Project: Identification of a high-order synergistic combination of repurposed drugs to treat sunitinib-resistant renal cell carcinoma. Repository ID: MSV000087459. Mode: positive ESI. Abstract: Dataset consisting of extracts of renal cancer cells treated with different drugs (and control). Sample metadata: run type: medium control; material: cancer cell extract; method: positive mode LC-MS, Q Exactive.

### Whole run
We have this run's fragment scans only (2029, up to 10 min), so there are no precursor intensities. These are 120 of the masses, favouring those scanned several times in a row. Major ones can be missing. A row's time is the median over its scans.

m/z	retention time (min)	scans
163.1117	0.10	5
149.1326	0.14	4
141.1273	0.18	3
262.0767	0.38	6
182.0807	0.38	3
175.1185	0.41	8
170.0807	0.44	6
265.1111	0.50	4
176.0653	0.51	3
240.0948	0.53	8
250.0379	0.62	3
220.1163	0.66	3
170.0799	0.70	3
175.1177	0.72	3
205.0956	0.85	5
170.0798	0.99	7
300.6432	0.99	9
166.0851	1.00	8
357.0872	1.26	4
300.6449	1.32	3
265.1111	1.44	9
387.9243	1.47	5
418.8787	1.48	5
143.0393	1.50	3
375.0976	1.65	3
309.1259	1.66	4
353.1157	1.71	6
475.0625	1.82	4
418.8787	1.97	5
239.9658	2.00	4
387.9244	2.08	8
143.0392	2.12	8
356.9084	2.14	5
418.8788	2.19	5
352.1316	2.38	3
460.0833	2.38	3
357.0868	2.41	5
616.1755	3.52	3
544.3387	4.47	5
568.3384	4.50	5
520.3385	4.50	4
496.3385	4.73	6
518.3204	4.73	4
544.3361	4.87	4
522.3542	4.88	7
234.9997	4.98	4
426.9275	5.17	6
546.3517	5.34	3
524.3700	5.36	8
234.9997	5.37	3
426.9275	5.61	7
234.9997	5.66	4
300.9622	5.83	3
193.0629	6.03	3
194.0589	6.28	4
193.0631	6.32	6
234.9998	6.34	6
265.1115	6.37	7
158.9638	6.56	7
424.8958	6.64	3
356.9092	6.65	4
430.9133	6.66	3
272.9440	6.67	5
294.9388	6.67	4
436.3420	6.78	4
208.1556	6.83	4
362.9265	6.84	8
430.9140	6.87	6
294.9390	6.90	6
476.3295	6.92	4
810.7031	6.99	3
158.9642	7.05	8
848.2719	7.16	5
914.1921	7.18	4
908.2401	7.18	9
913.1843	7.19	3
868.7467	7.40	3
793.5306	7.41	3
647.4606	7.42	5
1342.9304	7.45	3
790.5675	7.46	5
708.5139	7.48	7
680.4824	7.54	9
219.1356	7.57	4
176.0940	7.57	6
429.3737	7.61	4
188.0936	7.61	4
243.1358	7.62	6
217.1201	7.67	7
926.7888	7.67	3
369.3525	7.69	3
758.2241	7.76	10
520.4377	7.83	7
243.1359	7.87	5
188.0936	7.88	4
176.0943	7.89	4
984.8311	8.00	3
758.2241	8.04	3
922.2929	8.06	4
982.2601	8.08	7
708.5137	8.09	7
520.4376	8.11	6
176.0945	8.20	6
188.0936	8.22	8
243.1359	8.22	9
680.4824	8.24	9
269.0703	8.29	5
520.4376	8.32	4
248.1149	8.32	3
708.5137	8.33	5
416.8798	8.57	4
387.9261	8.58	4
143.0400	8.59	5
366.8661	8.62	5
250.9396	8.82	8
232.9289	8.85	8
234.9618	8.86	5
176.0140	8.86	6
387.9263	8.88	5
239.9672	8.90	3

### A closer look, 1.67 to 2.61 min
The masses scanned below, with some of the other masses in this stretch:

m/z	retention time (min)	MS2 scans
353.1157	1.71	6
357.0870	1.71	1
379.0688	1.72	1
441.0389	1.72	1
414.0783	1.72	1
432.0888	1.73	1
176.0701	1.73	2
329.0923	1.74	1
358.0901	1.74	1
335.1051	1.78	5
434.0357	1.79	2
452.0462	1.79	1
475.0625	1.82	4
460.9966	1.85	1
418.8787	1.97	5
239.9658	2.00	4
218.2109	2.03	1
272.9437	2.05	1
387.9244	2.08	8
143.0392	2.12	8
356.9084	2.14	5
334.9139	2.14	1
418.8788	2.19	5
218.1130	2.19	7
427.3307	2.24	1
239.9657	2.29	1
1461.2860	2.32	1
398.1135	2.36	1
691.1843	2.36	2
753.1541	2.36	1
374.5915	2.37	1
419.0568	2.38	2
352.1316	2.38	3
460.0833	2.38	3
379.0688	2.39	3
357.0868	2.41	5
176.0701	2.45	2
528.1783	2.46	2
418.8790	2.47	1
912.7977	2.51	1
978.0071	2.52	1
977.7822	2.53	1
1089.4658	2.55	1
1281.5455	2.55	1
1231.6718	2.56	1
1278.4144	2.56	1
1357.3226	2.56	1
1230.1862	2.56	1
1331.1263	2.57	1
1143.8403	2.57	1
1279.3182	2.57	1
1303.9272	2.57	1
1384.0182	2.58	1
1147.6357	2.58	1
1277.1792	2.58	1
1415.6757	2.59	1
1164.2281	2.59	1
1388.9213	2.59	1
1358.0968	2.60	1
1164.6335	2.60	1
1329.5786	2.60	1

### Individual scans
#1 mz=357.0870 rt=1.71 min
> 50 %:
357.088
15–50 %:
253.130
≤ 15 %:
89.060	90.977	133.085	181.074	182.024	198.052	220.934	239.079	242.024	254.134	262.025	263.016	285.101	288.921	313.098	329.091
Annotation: [M+Na]+ of C16H18N2O4S; a weak lead is Penicillin G, CC1(C)SC2C(NC(=O)Cc3ccccc3)C(=O)N2C1C(=O)O or something close to it. (p = 0.61). Likely class: Peptidomimetics.
Annotated peaks:
  m/z 198.052 C10H9NNaO2+ loss of C6H9NO2S
  m/z 239.079 C12H12N2NaO2+ loss of C4H6O2S
  m/z 253.130 C14H18N2NaO+ loss of C2O3S
  m/z 313.098 C15H18N2NaO2S+ loss of CO2
  m/z 329.091 C15H18N2NaO3S+ loss of CO
  m/z 357.088 C16H18N2NaO4S+ precursor

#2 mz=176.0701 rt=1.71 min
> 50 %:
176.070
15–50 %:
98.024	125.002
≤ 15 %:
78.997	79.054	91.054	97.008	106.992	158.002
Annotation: Ion formula probably C10H10NO2+. Possibly formed in the source. (p = 0.61).
Annotated peaks:
  m/z 91.054 C7H7+ loss of C3H3NO2
  m/z 98.024 C4H4NO2+ loss of C6H6
  m/z 176.070 C10H10NO2+ precursor

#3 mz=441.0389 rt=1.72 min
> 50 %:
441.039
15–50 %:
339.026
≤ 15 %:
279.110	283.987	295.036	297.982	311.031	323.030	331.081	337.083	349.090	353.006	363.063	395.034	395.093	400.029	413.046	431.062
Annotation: Tentative formulas, best first: C19H18ClO8S+, score 0.39. Neutral losses: CH2O2 to 395.034.

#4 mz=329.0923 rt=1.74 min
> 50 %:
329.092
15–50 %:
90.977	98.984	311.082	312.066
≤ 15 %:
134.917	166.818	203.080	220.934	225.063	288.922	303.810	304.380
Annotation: Neutral losses: NH3 to 312.066, H2O to 311.082.

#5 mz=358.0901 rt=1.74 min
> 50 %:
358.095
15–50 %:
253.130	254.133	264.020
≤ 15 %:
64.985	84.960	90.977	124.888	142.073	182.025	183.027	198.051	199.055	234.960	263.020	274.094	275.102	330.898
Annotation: Composition C16H18N2NaO4S+; not identified further. What was isolated is the M+1 isotope of that ion. (p = 0.93)

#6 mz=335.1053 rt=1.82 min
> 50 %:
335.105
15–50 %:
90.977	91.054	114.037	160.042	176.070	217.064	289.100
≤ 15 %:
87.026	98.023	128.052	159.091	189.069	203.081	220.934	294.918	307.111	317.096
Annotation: C16H18N2O4S, [M+H]+: Penicillin G or an isomer (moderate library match). CC1(C)SC2C(NC(=O)Cc3ccccc3)C(=O)N2C1C(=O)O. Belongs to Organic acids and derivatives > Carboxylic acids and derivatives.
Annotated peaks:
  m/z 87.026 C4H7S+
  m/z 91.054 C7H7+
  m/z 98.023 C4H4NO2+
  m/z 114.037 C5H8NS+
  m/z 128.052 C6H10NS+
  m/z 159.091 C10H11N2+ loss of C6H8O4S
  m/z 160.042 C6H10NO2S+ loss of C10H9NO2
  m/z 176.070 C10H10NO2+ loss of C6H9NO2S
  m/z 189.069 C7H13N2O2S+ loss of C9H6O2
  m/z 203.081 C11H11N2O2+ loss of C5H8O2S
  m/z 217.064 C8H13N2O3S+ loss of C8H6O
  m/z 289.100 C15H17N2O2S+ loss of CH2O2
  m/z 317.096 C16H17N2O3S+ loss of H2O
  m/z 335.105 C16H19N2O4S+ precursor

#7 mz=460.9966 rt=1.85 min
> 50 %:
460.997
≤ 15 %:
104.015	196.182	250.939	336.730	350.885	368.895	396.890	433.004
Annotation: Reads as inorganic or metal-containing ion. (p = 0.65)

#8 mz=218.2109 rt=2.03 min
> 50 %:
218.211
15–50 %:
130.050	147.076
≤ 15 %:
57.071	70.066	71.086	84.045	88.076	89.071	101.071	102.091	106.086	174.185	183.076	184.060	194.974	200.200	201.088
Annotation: Composition C12H28NO2+; not identified further.

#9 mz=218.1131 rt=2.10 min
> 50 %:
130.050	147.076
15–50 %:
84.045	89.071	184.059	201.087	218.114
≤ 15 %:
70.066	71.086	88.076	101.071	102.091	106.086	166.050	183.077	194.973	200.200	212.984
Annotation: [M+H]+ of C8H15N3O4; a weak lead is Alanyl-l-glutamine, CC(N)C(=O)NC(CCC(N)=O)C(=O)O or something close to it. (p = 0.63). Likely class: Carboxylic acids and derivatives.
Annotated peaks:
  m/z 70.066 C4H8N+ loss of C4H8N2O4
  m/z 84.045 C4H6NO+ loss of C4H10N2O3
  m/z 88.076 C4H10NO+ loss of C4H6N2O3
  m/z 89.071 C3H9N2O+ loss of C5H7NO3
  m/z 101.071 C4H9N2O+ loss of C4H7NO3
  m/z 102.091 C5H12NO+ loss of C3H4N2O3
  m/z 106.086 C4H12NO2+ loss of C4H4N2O2
  m/z 130.050 C5H8NO3+ loss of C3H8N2O
  m/z 147.076 C5H11N2O3+ loss of C3H5NO
  m/z 201.087 C8H13N2O4+ loss of NH3
  m/z 218.114 C8H16N3O4+ precursor

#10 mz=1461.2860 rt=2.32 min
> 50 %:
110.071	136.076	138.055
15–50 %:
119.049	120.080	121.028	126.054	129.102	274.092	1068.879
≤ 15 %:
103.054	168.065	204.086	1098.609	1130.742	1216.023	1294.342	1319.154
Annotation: By mass alone: 168.065 C8H10NO3+, 138.055 C7H8NO2+, 136.076 C8H10NO+, 129.102 C6H13N2O+, 126.054 C6H8NO2+, 120.080 C8H10N+, 110.071 C5H8N3+, 103.054 C8H7+.

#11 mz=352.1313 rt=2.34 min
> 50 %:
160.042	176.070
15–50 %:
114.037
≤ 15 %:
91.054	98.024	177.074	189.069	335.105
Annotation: Level 2: Penicillin G | C16H18N2O4S | [M+NH4]+ | S1C2C(NC(=O)Cc3ccccc3)C(=O)N2C(C(=O)O)C1(C)C.
Annotated peaks:
  m/z 91.054 C7H7+ benzyl/tropylium
  m/z 98.024 C4H4NO2+
  m/z 114.037 C5H8NS+
  m/z 160.042 C6H10NO2S+ loss of C10H12N2O2
  m/z 176.070 C10H10NO2+ loss of C6H12N2O2S

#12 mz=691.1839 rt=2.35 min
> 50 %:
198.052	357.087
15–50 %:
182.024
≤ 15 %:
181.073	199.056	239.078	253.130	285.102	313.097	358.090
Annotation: Comes out with scan 11, and the two masses fit one molecule, C16H18N2O4S, as [M+NH4]+ there and [2M+Na]+ here. So this ion is probably C32H36N4NaO8S2+.
Annotated peaks:
  m/z 181.073 C10H10N2Na+
  m/z 198.052 C10H9NNaO2+
  m/z 239.078 C12H12N2NaO2+

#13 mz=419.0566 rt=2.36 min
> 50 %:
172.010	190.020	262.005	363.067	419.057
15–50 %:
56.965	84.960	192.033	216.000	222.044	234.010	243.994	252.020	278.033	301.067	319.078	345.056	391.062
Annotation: Reads as calcium adduct ion (CaC17H19N2O6S+). (p = 0.57)

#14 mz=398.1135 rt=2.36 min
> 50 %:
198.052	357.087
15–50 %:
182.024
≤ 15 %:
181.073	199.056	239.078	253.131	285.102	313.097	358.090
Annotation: Composition C18H21N3NaO4S+; not identified further. This ion alone may not settle the call. (p = 0.97).
Annotated peaks:
  m/z 181.073 C10H10N2Na+
  m/z 198.052 C10H9NNaO2+
  m/z 239.078 C12H12N2NaO2+ loss of C6H9NO2S
  m/z 313.097 C15H18N2NaO2S+ loss of C3H3NO2
  m/z 357.087 C16H18N2NaO4S+ loss of C2H3N

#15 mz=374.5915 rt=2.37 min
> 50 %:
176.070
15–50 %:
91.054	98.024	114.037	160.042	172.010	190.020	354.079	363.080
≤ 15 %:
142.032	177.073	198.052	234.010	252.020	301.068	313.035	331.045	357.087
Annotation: By mass alone: 98.024 C4H4NO2+, 91.054 C7H7+.

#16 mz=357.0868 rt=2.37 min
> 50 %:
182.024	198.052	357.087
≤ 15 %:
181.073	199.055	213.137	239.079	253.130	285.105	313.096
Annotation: Comes out with scan 11, and together they fit one molecule, C16H18N2O4S, as [M+NH4]+ there and [M+Na]+ here. [M+Na]+ of C16H18N2O4S; probably Penicillin G, CC1(C)SC2C(NC(=O)Cc3ccccc3)C(=O)N2C1C(=O)O or a near isomer. (p = 0.89). Likely class: Peptidomimetics.
Annotated peaks:
  m/z 181.073 C10H10N2Na+ loss of C6H8O4S
  m/z 198.052 C10H9NNaO2+ loss of C6H9NO2S
  m/z 313.096 C15H18N2NaO2S+ loss of CO2
  m/z 357.087 C16H18N2NaO4S+ precursor

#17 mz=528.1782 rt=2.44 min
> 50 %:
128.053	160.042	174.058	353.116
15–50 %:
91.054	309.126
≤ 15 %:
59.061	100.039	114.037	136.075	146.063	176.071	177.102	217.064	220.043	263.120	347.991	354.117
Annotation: C26H30N3O7S+; most likely C26H29N3O7S as [M+H]+. No structure assigned. (p = 0.93). Likely class: Peptidomimetics.
Annotated peaks:
  m/z 59.061 C2H7N2+
  m/z 91.054 C7H7+
  m/z 100.039 C4H6NO2+
  m/z 114.037 C5H8NS+
  m/z 128.053 C6H10NS+
  m/z 136.075 C8H10NO+
  m/z 146.063 C6H12NOS+
  m/z 160.042 C6H10NO2S+
  m/z 174.058 C7H12NO2S+
  m/z 176.071 C10H10NO2+
  m/z 177.102 C10H13N2O+
  m/z 220.043 C11H10NO2S+
  m/z 263.120 C14H19N2OS+
Chance of each structure for C26H29N3O7S [M+H]+:
  CC1(C)SC(C(NC(=O)Cc2ccccc2)C(=O)O)N(C(=O)CNC(=O)Cc2ccccc2)C1C(=O)O, p=0.19
  something else, p=0.81

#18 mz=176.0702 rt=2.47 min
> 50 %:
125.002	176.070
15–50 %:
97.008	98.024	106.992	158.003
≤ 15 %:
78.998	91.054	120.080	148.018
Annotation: Ion formula probably C10H10NO2+. Possibly formed in the source. Some main peaks are unassigned, so the spectrum may be mixed.

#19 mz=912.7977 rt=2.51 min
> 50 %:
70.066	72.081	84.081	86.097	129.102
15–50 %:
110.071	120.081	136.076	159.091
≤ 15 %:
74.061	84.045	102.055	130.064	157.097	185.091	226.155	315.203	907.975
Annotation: By mass alone: 159.091 C10H11N2+, 157.097 C7H13N2O2+, 136.076 C8H10NO+, 130.064 C9H8N+, 129.102 C6H13N2O+, 120.081 C8H10N+, 110.071 C5H8N3+, 102.055 C4H8NO2+, 86.097 C5H12N+, 84.081 C5H10N+, 84.045 C4H6NO+, 72.081 C4H10N+, 70.066 C4H8N+.

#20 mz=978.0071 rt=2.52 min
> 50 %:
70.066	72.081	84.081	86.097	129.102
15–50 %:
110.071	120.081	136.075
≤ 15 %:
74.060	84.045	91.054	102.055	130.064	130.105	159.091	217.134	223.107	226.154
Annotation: By mass alone: 159.091 C10H11N2+, 136.075 C8H10NO+, 130.064 C9H8N+, 129.102 C6H13N2O+, 120.081 C8H10N+, 110.071 C5H8N3+, 102.055 C4H8NO2+, 91.054 C7H7+, 86.097 C5H12N+, 84.081 C5H10N+, 84.045 C4H6NO+, 74.060 C3H8NO+, 72.081 C4H10N+, 70.066 C4H8N+.

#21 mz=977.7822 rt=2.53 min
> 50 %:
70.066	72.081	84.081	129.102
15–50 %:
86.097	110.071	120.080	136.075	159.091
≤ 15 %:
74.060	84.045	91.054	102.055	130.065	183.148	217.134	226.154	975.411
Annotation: By mass alone: 136.075 C8H10NO+, 130.065 C9H8N+, 129.102 C6H13N2O+, 120.080 C8H10N+, 110.071 C5H8N3+, 102.055 C4H8NO2+, 91.054 C7H7+, 86.097 C5H12N+, 84.081 C5H10N+, 84.045 C4H6NO+, 74.060 C3H8NO+, 72.081 C4H10N+, 70.066 C4H8N+.

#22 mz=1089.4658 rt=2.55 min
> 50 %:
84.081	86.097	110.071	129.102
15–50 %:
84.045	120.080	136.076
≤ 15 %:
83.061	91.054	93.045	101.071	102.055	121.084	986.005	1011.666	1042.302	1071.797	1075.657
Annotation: By mass alone: 136.076 C8H10NO+, 129.102 C6H13N2O+, 120.080 C8H10N+, 110.071 C5H8N3+, 102.055 C4H8NO2+, 101.071 C4H9N2O+, 93.045 C5H5N2+, 91.054 C7H7+, 86.097 C5H12N+, 84.081 C5H10N+, 84.045 C4H6NO+, 83.061 C4H7N2+.

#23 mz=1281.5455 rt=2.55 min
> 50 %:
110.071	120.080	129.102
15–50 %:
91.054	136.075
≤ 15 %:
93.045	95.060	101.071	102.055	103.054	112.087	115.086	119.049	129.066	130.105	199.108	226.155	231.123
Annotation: By mass alone: 136.075 C8H10NO+, 129.102 C6H13N2O+, 129.066 C5H9N2O2+, 120.080 C8H10N+, 115.086 C5H11N2O+, 112.087 C5H10N3+, 110.071 C5H8N3+, 103.054 C8H7+, 102.055 C4H8NO2+, 101.071 C4H9N2O+, 95.060 C5H7N2+, 93.045 C5H5N2+, 91.054 C7H7+.

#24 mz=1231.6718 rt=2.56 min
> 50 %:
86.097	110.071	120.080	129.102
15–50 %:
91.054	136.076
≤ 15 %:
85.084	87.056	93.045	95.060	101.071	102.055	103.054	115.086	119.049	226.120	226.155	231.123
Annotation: By mass alone: 136.076 C8H10NO+, 129.102 C6H13N2O+, 120.080 C8H10N+, 115.086 C5H11N2O+, 110.071 C5H8N3+, 103.054 C8H7+, 102.055 C4H8NO2+, 101.071 C4H9N2O+, 95.060 C5H7N2+, 93.045 C5H5N2+, 91.054 C7H7+, 87.056 C3H7N2O+, 86.097 C5H12N+.

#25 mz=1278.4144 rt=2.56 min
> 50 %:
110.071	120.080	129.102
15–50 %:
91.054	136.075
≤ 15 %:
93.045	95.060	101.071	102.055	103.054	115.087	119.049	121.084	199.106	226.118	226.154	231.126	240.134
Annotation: By mass alone: 136.075 C8H10NO+, 129.102 C6H13N2O+, 120.080 C8H10N+, 115.087 C5H11N2O+, 110.071 C5H8N3+, 103.054 C8H7+, 102.055 C4H8NO2+, 101.071 C4H9N2O+, 95.060 C5H7N2+, 93.045 C5H5N2+, 91.054 C7H7+.

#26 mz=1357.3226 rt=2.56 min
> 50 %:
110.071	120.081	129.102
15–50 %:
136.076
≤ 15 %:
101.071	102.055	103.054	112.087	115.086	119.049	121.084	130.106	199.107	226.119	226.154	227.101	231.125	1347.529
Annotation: By mass alone: 136.076 C8H10NO+, 129.102 C6H13N2O+, 120.081 C8H10N+, 115.086 C5H11N2O+, 112.087 C5H10N3+, 110.071 C5H8N3+, 103.054 C8H7+, 102.055 C4H8NO2+, 101.071 C4H9N2O+.

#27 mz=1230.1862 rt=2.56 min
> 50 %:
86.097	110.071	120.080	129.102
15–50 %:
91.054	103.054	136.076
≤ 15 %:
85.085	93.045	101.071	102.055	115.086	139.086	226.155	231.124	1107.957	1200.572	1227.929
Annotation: By mass alone: 139.086 C7H11N2O+, 136.076 C8H10NO+, 129.102 C6H13N2O+, 120.080 C8H10N+, 115.086 C5H11N2O+, 110.071 C5H8N3+, 103.054 C8H7+, 102.055 C4H8NO2+, 101.071 C4H9N2O+, 93.045 C5H5N2+, 91.054 C7H7+, 86.097 C5H12N+.

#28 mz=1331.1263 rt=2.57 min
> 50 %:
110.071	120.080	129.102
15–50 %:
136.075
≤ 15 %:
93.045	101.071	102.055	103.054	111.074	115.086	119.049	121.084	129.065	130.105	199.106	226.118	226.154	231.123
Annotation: By mass alone: 136.075 C8H10NO+, 129.102 C6H13N2O+, 129.065 C5H9N2O2+, 120.080 C8H10N+, 115.086 C5H11N2O+, 110.071 C5H8N3+, 103.054 C8H7+, 102.055 C4H8NO2+, 101.071 C4H9N2O+, 93.045 C5H5N2+.

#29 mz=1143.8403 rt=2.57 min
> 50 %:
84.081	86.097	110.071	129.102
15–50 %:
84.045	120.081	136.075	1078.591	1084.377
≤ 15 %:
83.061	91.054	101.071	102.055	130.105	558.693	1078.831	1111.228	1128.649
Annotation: By mass alone: 136.075 C8H10NO+, 129.102 C6H13N2O+, 120.081 C8H10N+, 110.071 C5H8N3+, 102.055 C4H8NO2+, 101.071 C4H9N2O+, 91.054 C7H7+, 86.097 C5H12N+, 84.081 C5H10N+, 84.045 C4H6NO+, 83.061 C4H7N2+.

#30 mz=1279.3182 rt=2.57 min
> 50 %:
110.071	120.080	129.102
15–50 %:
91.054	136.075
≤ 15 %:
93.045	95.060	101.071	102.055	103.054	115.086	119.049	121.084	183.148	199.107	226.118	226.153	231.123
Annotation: By mass alone: 136.075 C8H10NO+, 129.102 C6H13N2O+, 120.080 C8H10N+, 115.086 C5H11N2O+, 110.071 C5H8N3+, 103.054 C8H7+, 102.055 C4H8NO2+, 101.071 C4H9N2O+, 95.060 C5H7N2+, 93.045 C5H5N2+, 91.054 C7H7+.

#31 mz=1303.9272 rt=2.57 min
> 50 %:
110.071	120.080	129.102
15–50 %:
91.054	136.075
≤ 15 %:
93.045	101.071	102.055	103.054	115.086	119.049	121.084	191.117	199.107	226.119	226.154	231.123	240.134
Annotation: Ion formula probably C67H123N12O13+. (p = 0.84). Likely class: Peptidomimetics.
Annotated peaks:
  m/z 91.054 C7H7+
  m/z 93.045 C5H5N2+
  m/z 101.071 C4H9N2O+
  m/z 102.055 C4H8NO2+
  m/z 103.054 C8H7+
  m/z 110.071 C5H8N3+
  m/z 115.086 C5H11N2O+
  m/z 119.049 C8H7O+
  m/z 120.080 C8H10N+
  m/z 129.102 C6H13N2O+
  m/z 136.075 C8H10NO+
  m/z 191.117 C11H15N2O+
  m/z 199.107 C9H15N2O3+
  m/z 226.154 C11H20N3O2+
  m/z 231.123 C12H15N4O+
  m/z 240.134 C11H18N3O3+

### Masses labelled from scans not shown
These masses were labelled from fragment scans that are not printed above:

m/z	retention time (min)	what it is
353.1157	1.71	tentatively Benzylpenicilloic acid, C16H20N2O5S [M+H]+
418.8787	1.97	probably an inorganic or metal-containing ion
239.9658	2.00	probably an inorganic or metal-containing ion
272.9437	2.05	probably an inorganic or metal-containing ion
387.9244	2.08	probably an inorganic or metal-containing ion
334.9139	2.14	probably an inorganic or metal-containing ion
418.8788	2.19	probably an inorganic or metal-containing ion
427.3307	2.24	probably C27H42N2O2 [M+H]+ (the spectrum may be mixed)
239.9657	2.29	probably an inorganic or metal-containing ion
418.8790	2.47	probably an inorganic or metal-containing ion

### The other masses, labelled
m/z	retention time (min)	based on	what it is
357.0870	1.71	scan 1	tentatively Penicillin G or an isomer, C16H18N2O4S [M+Na]+
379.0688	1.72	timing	probably [M+2Na-H]+ of the molecule that gives 357.0870 (tentatively Penicillin G or an isomer)
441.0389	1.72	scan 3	not assigned
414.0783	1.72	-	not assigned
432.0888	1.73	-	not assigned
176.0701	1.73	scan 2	tentatively C10H10NO2+
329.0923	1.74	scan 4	not assigned
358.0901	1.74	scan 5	perhaps an isotope peak of C16H18N2NaO4S+
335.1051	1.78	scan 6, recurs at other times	tentatively Penicillin G or an isomer, C16H18N2O4S [M+H]+ (perhaps background, or a peak's tail)
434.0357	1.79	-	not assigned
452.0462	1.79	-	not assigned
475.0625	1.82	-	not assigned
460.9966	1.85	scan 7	probably an inorganic or metal-containing ion
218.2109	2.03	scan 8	probably C12H28NO2+
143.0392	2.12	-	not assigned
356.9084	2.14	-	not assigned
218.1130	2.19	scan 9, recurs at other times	tentatively Alanyl-l-glutamine or an isomer, C8H15N3O4 [M+H]+ (perhaps background, or a peak's tail)
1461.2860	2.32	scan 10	not assigned
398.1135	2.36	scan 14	probably C18H21N3NaO4S+
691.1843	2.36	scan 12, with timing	probably [2M+Na]+ of the molecule that gives 352.1316 (putatively Penicillin G)
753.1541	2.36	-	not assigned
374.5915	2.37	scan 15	not assigned
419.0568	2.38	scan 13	probably a calcium adduct ion
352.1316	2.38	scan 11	putatively Penicillin G, C16H18N2O4S [M+NH4]+
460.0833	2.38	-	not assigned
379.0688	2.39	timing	probably [M+2Na-H]+ of the molecule that gives 352.1316 (putatively Penicillin G)
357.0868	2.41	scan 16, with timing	probably [M+Na]+ of the molecule that gives 352.1316 (putatively Penicillin G)
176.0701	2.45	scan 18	tentatively C10H10NO2+ (the spectrum may be mixed)
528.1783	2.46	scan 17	probably C26H29N3O7S [M+H]+
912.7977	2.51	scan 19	not assigned
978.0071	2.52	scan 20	not assigned
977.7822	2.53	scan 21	not assigned
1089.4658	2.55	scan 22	not assigned
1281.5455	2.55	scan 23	not assigned
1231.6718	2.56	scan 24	not assigned
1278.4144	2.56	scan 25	not assigned
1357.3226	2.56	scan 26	not assigned
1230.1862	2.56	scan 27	not assigned
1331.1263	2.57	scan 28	not assigned
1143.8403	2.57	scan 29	not assigned
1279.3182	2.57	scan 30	not assigned
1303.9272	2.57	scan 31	tentatively C67H123N12O13+
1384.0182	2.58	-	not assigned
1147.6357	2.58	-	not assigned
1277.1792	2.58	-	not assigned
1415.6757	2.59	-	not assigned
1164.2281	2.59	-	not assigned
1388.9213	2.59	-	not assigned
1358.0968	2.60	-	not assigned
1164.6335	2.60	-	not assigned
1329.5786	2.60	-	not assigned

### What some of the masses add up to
- At 1.71 min, 2 masses probably come from one molecule, tentatively Penicillin G or an isomer (C16H18N2O4S): 357.0870 [M+Na]+ and 379.0688 [M+2Na-H]+.
- At 2.38 min, 4 masses probably come from one molecule, putatively Penicillin G (C16H18N2O4S): 352.1316 [M+NH4]+, 357.0868 [M+Na]+, 379.0688 [M+2Na-H]+ and 691.1843 [2M+Na]+.